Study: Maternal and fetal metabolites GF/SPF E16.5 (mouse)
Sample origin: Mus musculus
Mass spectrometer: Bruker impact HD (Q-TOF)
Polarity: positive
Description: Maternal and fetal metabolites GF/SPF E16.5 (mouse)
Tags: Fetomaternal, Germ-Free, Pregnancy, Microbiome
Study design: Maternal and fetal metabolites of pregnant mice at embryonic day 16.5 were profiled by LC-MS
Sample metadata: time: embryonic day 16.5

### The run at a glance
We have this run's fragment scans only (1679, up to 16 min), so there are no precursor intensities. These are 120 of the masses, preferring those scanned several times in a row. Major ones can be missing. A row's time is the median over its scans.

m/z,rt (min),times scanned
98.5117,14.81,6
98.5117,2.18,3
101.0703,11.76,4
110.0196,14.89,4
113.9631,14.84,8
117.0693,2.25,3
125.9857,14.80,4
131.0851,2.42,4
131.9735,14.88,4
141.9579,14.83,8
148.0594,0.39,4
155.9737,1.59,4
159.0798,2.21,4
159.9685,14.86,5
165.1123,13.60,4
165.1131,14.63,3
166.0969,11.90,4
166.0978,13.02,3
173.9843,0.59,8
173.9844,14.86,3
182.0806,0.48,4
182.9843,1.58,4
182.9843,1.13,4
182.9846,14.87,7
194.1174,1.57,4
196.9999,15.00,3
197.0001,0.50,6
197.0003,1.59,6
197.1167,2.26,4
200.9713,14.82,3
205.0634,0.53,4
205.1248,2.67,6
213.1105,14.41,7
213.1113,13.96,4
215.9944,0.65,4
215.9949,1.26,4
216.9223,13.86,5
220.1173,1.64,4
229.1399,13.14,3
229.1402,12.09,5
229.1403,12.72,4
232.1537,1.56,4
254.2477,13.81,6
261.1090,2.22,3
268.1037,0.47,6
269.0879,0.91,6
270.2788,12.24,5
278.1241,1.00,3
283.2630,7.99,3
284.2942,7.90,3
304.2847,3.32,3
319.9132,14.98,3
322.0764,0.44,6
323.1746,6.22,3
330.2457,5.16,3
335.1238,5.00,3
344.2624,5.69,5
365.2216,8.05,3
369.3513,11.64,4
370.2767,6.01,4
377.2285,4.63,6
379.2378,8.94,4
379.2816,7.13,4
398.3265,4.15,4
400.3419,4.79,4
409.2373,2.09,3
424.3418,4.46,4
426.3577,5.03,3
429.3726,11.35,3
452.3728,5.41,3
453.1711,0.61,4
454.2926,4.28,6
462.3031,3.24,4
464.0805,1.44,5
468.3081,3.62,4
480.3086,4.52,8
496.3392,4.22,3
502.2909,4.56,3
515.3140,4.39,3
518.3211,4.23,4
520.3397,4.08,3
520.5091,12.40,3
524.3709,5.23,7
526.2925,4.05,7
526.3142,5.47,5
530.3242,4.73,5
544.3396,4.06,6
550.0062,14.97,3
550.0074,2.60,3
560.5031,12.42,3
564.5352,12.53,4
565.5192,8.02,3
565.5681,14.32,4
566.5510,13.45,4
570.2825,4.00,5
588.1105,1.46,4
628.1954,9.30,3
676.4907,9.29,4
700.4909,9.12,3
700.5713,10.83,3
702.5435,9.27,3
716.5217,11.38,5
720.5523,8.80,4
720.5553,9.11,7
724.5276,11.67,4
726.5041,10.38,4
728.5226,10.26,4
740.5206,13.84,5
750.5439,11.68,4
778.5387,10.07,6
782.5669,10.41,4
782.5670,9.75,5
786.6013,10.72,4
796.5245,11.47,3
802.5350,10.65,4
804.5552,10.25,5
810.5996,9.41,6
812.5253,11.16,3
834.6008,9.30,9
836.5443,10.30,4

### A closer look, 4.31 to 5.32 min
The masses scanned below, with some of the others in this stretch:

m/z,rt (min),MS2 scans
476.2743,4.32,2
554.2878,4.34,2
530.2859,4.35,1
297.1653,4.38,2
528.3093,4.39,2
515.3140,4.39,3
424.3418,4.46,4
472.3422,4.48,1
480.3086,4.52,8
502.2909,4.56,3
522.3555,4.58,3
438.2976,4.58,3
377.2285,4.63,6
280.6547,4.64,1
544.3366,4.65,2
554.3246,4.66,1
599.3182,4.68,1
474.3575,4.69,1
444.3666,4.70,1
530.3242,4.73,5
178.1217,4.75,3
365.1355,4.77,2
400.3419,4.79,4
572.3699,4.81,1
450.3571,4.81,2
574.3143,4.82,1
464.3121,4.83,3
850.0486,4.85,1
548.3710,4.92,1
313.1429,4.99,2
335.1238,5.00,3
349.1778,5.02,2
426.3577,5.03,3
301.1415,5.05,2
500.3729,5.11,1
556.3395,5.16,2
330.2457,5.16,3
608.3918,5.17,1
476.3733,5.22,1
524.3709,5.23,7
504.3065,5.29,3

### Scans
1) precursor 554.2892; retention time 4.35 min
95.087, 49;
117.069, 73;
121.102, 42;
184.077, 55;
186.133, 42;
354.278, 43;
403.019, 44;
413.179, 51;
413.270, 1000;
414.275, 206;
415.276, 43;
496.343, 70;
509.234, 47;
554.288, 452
Mass differences fit C2H8NO4P to 413.270. Small ions: 117.069 C9H9+.

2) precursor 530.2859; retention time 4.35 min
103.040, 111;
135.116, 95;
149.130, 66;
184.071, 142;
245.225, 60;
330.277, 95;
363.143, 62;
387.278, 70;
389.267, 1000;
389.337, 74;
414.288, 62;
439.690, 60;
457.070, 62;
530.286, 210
Best ion formula, uncertain: C26H45NO8P+. (p = 0.58).
Assigned peaks: 135.116 C10H15+; 245.225 C18H29+; 330.277 C22H36NO+; 389.267 C24H37O4+; 530.286 precursor

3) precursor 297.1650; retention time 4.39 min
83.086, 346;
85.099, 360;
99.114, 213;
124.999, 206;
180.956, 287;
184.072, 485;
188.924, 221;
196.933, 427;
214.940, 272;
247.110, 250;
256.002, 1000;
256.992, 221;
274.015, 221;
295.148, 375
Small ions: 83.086 C6H11+.

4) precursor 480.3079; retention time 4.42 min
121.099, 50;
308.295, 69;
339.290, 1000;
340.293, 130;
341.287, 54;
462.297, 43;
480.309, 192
Fragments are those of a lysophosphatidylethanolamine. Mass fits LPE 18:1, C23H46NO7P, as [M+H]+. Double-bond position and branching are not determined.
Assigned peaks: 308.295 C20H38NO+; 462.297 C23H45NO6P+ (H2O lost); 480.309 precursor

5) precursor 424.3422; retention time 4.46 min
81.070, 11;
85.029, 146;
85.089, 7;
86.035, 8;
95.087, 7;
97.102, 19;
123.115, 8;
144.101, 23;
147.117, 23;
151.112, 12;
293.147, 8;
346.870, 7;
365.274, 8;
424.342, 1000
The ion is C25H46NO4+. A better scan would help confirm this. (p = 0.97).
Assigned peaks: 81.070 C6H9+; 85.029 C4H5O2+; 123.115 C9H15+; 144.101 C7H14NO2+; 147.117 C11H15+; 151.112 C10H15O+; 424.342 precursor

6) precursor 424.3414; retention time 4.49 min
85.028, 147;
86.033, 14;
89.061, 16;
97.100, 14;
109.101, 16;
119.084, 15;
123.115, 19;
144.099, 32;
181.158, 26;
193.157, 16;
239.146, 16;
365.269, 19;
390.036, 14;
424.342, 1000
The ion is C25H46NO4+. (p = 0.94). Class: Fatty Acyls.
Assigned peaks: 85.028 C4H5O2+; 97.100 C7H13+; 109.101 C8H13+; 119.084 C9H11+; 123.115 C9H15+; 181.158 C12H21O+; 193.157 C13H21O+; 424.342 precursor

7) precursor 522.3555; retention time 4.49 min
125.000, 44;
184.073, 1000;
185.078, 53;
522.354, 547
The ion is C26H53NO7P+. (p = 0.95). Class: Glycerophospholipids. A better scan would help confirm this.
Assigned peaks: 125.000 C2H6O4P+; 184.073 C5H15NO4P+; 522.354 precursor

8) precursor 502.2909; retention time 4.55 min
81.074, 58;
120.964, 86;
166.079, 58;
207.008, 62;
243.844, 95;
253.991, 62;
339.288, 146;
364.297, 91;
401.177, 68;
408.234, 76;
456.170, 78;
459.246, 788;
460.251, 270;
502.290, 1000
Comes out with scan 4, and together they fit one molecule, C23H46NO7P, as [M+H]+ there and [M+Na]+ here. Tentatively the lipid LPE 18:1 (C23H46NO7P, [M+Na]+). (p = 0.58).
Assigned peaks: 339.288 C21H39O3+; 364.297 C19H43NO3P+; 459.246 C21H41NaO7P+ (C2H5N lost); 502.290 precursor

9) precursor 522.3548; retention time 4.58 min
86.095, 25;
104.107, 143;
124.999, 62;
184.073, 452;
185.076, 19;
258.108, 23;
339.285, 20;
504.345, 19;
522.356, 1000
[M+H]+ of LPC 18:1, C26H52NO7P (rule-based lipid annotation). Double-bond position and branching are not determined.
Assigned peaks: 86.095 C5H12N+; 104.107 C5H14NO+; 124.999 C2H6O4P+; 184.073 C5H15NO4P+; 522.356 precursor

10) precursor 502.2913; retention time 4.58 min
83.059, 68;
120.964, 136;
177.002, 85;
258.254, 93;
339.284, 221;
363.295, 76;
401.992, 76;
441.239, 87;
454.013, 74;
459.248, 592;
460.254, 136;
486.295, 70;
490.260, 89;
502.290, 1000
Appears at about the same time as scan 4, and together they fit one molecule, C23H46NO7P, as [M+H]+ there and [M+Na]+ here. That would make the ion C23H46NNaO7P+.

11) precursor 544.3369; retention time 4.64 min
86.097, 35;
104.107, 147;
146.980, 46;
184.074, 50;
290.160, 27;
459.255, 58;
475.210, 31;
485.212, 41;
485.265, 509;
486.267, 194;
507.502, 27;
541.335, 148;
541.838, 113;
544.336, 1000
Comes out with scan 9, and the two masses fit one molecule, C26H52NO7P, as [M+H]+ there and [M+Na]+ here. The ion is then C26H52NNaO7P+.

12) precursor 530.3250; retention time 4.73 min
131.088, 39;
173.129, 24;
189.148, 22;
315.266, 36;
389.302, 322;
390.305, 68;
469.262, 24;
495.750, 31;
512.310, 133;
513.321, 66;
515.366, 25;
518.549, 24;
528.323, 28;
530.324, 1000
The ion is C27H49NO7P+. (p = 0.98). Class: Glycerophospholipids. A better scan would help confirm this.
Assigned peaks: 189.148 C10H21O3+; 389.302 C25H41O3+; 512.310 C27H47NO6P+ (H2O lost); 513.321 C27H48NO6P+•; 530.324 precursor

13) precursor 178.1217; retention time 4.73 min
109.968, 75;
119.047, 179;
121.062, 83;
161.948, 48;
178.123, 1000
Best ion formula, uncertain: C11H16NO+. A better scan would help confirm this.

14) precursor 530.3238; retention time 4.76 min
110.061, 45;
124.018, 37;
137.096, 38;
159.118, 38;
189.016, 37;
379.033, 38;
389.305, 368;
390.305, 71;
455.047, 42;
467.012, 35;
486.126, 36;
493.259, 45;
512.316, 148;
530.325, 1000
LPE 22:4, C27H48NO7P, [M+H]+; lysophosphatidylethanolamine by its class-specific fragments.
Assigned peaks: 137.096 C9H13O+; 389.305 C25H41O3+; 530.325 precursor

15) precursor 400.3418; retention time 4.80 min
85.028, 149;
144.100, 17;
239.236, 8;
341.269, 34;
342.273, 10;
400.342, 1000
CAR 16:0, C23H45NO4, [M+H]+; acylcarnitine by its class-specific fragments.
Assigned peaks: 85.028 C4H5O2+; 144.100 C7H14NO2+; 239.236 C16H31O+; 341.269 C20H37O4+ (C3H9N lost); 400.342 precursor

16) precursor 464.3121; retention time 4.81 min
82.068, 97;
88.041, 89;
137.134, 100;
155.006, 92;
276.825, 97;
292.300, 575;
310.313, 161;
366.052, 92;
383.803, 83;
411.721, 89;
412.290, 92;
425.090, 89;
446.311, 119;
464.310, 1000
Best ion formula, uncertain: C23H47NO6P+. A better scan would help confirm this.

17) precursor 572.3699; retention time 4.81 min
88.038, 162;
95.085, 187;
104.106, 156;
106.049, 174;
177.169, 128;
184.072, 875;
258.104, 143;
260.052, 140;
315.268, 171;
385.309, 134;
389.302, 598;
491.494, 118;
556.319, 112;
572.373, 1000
LPC 22:4, C30H54NO7P, [M+H]+; lysophosphatidylcholine by its class-specific fragments.
Assigned peaks: 95.085 C7H11+; 104.106 C5H14NO+; 106.049 C3H8NO3+; 385.309 C26H41O2+; 389.302 C25H41O3+; 572.373 precursor

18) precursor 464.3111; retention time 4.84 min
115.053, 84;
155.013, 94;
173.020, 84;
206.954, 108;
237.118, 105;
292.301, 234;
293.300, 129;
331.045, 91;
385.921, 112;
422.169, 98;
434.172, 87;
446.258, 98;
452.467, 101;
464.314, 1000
Best ion formula, uncertain: C23H47NO6P+. A better scan would help confirm this.

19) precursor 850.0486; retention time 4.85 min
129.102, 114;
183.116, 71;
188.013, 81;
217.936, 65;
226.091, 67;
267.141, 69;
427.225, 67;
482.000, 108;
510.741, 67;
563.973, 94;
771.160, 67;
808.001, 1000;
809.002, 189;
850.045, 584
Mass differences fit C3H6 to 808.001. Small ions: 129.102 C6H13N2O+.

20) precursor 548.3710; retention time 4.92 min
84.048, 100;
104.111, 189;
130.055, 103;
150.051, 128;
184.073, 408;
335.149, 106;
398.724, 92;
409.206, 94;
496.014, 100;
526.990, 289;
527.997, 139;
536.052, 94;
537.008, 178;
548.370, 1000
Tentatively the lipid LPC 20:2 (C28H54NO7P, [M+H]+).

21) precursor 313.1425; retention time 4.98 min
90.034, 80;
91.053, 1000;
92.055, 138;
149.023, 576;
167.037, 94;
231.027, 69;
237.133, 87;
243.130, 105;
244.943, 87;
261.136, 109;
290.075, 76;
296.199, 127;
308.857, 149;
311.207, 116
The ion is C19H21O4+. Some main peaks are unassigned, so the spectrum may be mixed.

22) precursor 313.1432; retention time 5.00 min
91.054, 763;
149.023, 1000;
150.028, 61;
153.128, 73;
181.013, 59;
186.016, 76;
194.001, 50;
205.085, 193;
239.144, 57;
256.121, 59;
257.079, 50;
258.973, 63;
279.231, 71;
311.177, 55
[M+H]+ of C19H20O4; a weak lead is Benzyl butyl phthalate, CCCCOC(=O)c1ccccc1C(=O)OCc1ccccc1 or something close to it. (p = 0.51). Class: Benzene and substituted derivatives. A better scan would help confirm this.
Ranked candidates for C19H20O4 [M+H]+: 0.27 Benzyl butyl phthalate, CCCCOC(=O)c1ccccc1C(=O)OCc1ccccc1; 0.73 something else
Assigned peaks: 91.054 C7H7+; 149.023 C8H5O3+; 205.085 C12H13O3+; 257.079 C15H13O4+ (C4H8 lost)

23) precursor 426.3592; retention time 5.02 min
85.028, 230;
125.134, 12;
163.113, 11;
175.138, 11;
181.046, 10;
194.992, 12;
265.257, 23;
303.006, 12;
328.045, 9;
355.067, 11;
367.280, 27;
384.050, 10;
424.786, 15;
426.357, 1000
The ion is C25H48NO4+. A better scan would help confirm this. (p = 0.95).
Assigned peaks: 85.028 C4H5O2+; 426.357 precursor

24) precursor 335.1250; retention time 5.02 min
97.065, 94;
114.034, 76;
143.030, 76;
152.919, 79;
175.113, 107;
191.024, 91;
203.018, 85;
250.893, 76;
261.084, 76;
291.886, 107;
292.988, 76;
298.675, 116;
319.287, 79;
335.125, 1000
Elutes with scan 22, and the two masses fit one molecule, C19H20O4, as [M+H]+ there and [M+Na]+ here. That would make the ion C19H20NaO4+.

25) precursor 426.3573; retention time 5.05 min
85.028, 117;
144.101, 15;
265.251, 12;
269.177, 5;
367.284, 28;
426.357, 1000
Fragments are those of a acylcarnitine. Mass fits CAR 18:1, C25H47NO4, as [M+H]+.
Assigned peaks: 85.028 C4H5O2+; 144.101 C7H14NO2+; 265.251 C18H33O+; 367.284 C22H39O4+ (C3H9N lost); 426.357 precursor

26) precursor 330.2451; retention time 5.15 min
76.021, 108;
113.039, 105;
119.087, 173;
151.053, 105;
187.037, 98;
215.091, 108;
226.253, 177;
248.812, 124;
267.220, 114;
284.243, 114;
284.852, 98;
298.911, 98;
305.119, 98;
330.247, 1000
Small ions: 113.039 C9H5+.

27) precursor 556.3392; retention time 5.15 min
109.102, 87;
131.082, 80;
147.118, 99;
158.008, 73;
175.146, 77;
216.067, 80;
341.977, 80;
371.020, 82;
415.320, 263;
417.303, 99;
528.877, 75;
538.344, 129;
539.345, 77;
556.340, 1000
[M+H]+ of LPE 24:5, C29H50NO7P (rule-based lipid annotation).
Assigned peaks: 175.146 C13H19+; 415.320 C27H43O3+; 556.340 precursor

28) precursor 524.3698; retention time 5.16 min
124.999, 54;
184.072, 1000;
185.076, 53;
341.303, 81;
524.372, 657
The ion is C26H55NO7P+. (p = 1.00). Class: Glycerophospholipids.
Assigned peaks: 124.999 C2H6O4P+; 184.072 C5H15NO4P+; 341.303 C21H41O3+; 524.372 precursor

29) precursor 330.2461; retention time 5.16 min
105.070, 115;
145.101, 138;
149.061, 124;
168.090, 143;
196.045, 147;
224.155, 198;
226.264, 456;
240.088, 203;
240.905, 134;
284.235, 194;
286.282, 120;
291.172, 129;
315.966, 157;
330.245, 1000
Unassigned.

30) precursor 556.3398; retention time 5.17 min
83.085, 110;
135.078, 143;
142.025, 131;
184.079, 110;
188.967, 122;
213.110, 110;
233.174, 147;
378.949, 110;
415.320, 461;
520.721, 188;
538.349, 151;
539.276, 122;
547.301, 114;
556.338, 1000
Best ion formula, uncertain: C29H51NO7P+.

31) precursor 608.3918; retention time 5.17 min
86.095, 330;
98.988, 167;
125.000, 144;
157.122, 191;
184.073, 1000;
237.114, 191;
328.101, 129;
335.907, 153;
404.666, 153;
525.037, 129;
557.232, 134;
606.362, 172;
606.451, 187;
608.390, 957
Best ion formula, uncertain: C30H59NO9P+.

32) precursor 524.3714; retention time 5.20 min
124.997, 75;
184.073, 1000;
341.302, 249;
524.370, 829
The ion is C26H55NO7P+. (p = 0.95). Class: Glycerophospholipids. A better scan would help confirm this.
Assigned peaks: 184.073 C5H15NO4P+; 341.302 C21H41O3+; 524.370 precursor

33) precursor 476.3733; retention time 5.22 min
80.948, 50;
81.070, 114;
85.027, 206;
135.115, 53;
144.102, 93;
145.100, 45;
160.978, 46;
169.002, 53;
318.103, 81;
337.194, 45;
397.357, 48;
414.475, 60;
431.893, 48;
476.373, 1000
Best ion formula, uncertain: C29H50NO4+.

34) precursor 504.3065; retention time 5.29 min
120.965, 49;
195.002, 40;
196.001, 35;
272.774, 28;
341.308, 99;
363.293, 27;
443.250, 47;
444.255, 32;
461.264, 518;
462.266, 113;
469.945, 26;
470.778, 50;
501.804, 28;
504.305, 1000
The ion is C23H48NNaO7P+. A better scan would help confirm this.

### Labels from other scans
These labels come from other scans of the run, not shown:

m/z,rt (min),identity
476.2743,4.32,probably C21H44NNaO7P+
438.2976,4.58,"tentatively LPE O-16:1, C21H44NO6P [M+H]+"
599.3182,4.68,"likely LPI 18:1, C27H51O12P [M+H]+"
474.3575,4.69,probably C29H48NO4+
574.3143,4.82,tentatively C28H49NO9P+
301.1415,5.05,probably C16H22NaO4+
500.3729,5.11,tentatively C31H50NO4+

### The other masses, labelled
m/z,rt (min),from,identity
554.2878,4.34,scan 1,unlabelled
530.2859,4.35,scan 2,tentatively C26H45NO8P+
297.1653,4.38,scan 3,unlabelled
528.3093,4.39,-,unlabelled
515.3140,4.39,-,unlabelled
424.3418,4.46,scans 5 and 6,probably C25H46NO4+
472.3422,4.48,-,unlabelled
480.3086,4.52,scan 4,"LPE 18:1, C23H46NO7P [M+H]+"
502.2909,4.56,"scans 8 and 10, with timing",probably [M+Na]+ of the molecule that gives 480.3086 (LPE 18:1)
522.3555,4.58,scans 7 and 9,"LPC 18:1, C26H52NO7P [M+H]+"
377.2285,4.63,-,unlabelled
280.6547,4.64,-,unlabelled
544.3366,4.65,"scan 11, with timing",probably [M+Na]+ of the molecule that gives 522.3555 (LPC 18:1)
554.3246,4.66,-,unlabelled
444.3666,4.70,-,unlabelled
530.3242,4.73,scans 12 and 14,"LPE 22:4, C27H48NO7P [M+H]+"
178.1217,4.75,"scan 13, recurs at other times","tentatively C11H16NO+ (perhaps background, or a peak's tail)"
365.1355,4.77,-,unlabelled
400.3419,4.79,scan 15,"CAR 16:0, C23H45NO4 [M+H]+"
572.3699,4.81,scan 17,"LPC 22:4, C30H54NO7P [M+H]+"
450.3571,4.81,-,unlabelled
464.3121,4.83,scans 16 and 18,tentatively C23H47NO6P+
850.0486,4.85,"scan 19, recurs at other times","unlabelled (perhaps background, or a peak's tail)"
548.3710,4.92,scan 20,"tentatively LPC 20:2, C28H54NO7P [M+H]+"
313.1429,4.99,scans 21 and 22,"tentatively Benzyl butyl phthalate or an isomer, C19H20O4 [M+H]+, usually a lab contaminant"
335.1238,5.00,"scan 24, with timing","probably [M+Na]+ of the molecule that gives 313.1429 (tentatively Benzyl butyl phthalate or an isomer), usually a lab contaminant"
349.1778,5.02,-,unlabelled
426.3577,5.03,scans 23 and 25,"CAR 18:1, C25H47NO4 [M+H]+"
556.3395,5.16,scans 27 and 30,"LPE 24:5, C29H50NO7P [M+H]+"
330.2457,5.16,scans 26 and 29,unlabelled
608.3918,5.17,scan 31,tentatively C30H59NO9P+
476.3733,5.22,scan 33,tentatively C29H50NO4+
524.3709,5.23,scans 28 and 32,C26H55NO7P+
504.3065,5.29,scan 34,probably C23H48NNaO7P+

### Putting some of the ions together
- At 4.52 min, 2 masses probably come from one molecule, LPE 18:1 (C23H46NO7P): 480.3086 [M+H]+ and 502.2909 [M+Na]+.
- At 4.58 min, 2 masses probably come from one molecule, LPC 18:1 (C26H52NO7P): 522.3555 [M+H]+ and 544.3366 [M+Na]+.
- At 4.99 min, 2 masses probably come from one molecule, tentatively Benzyl butyl phthalate or an isomer (C19H20O4), usually a lab contaminant: 313.1429 [M+H]+ and 335.1238 [M+Na]+.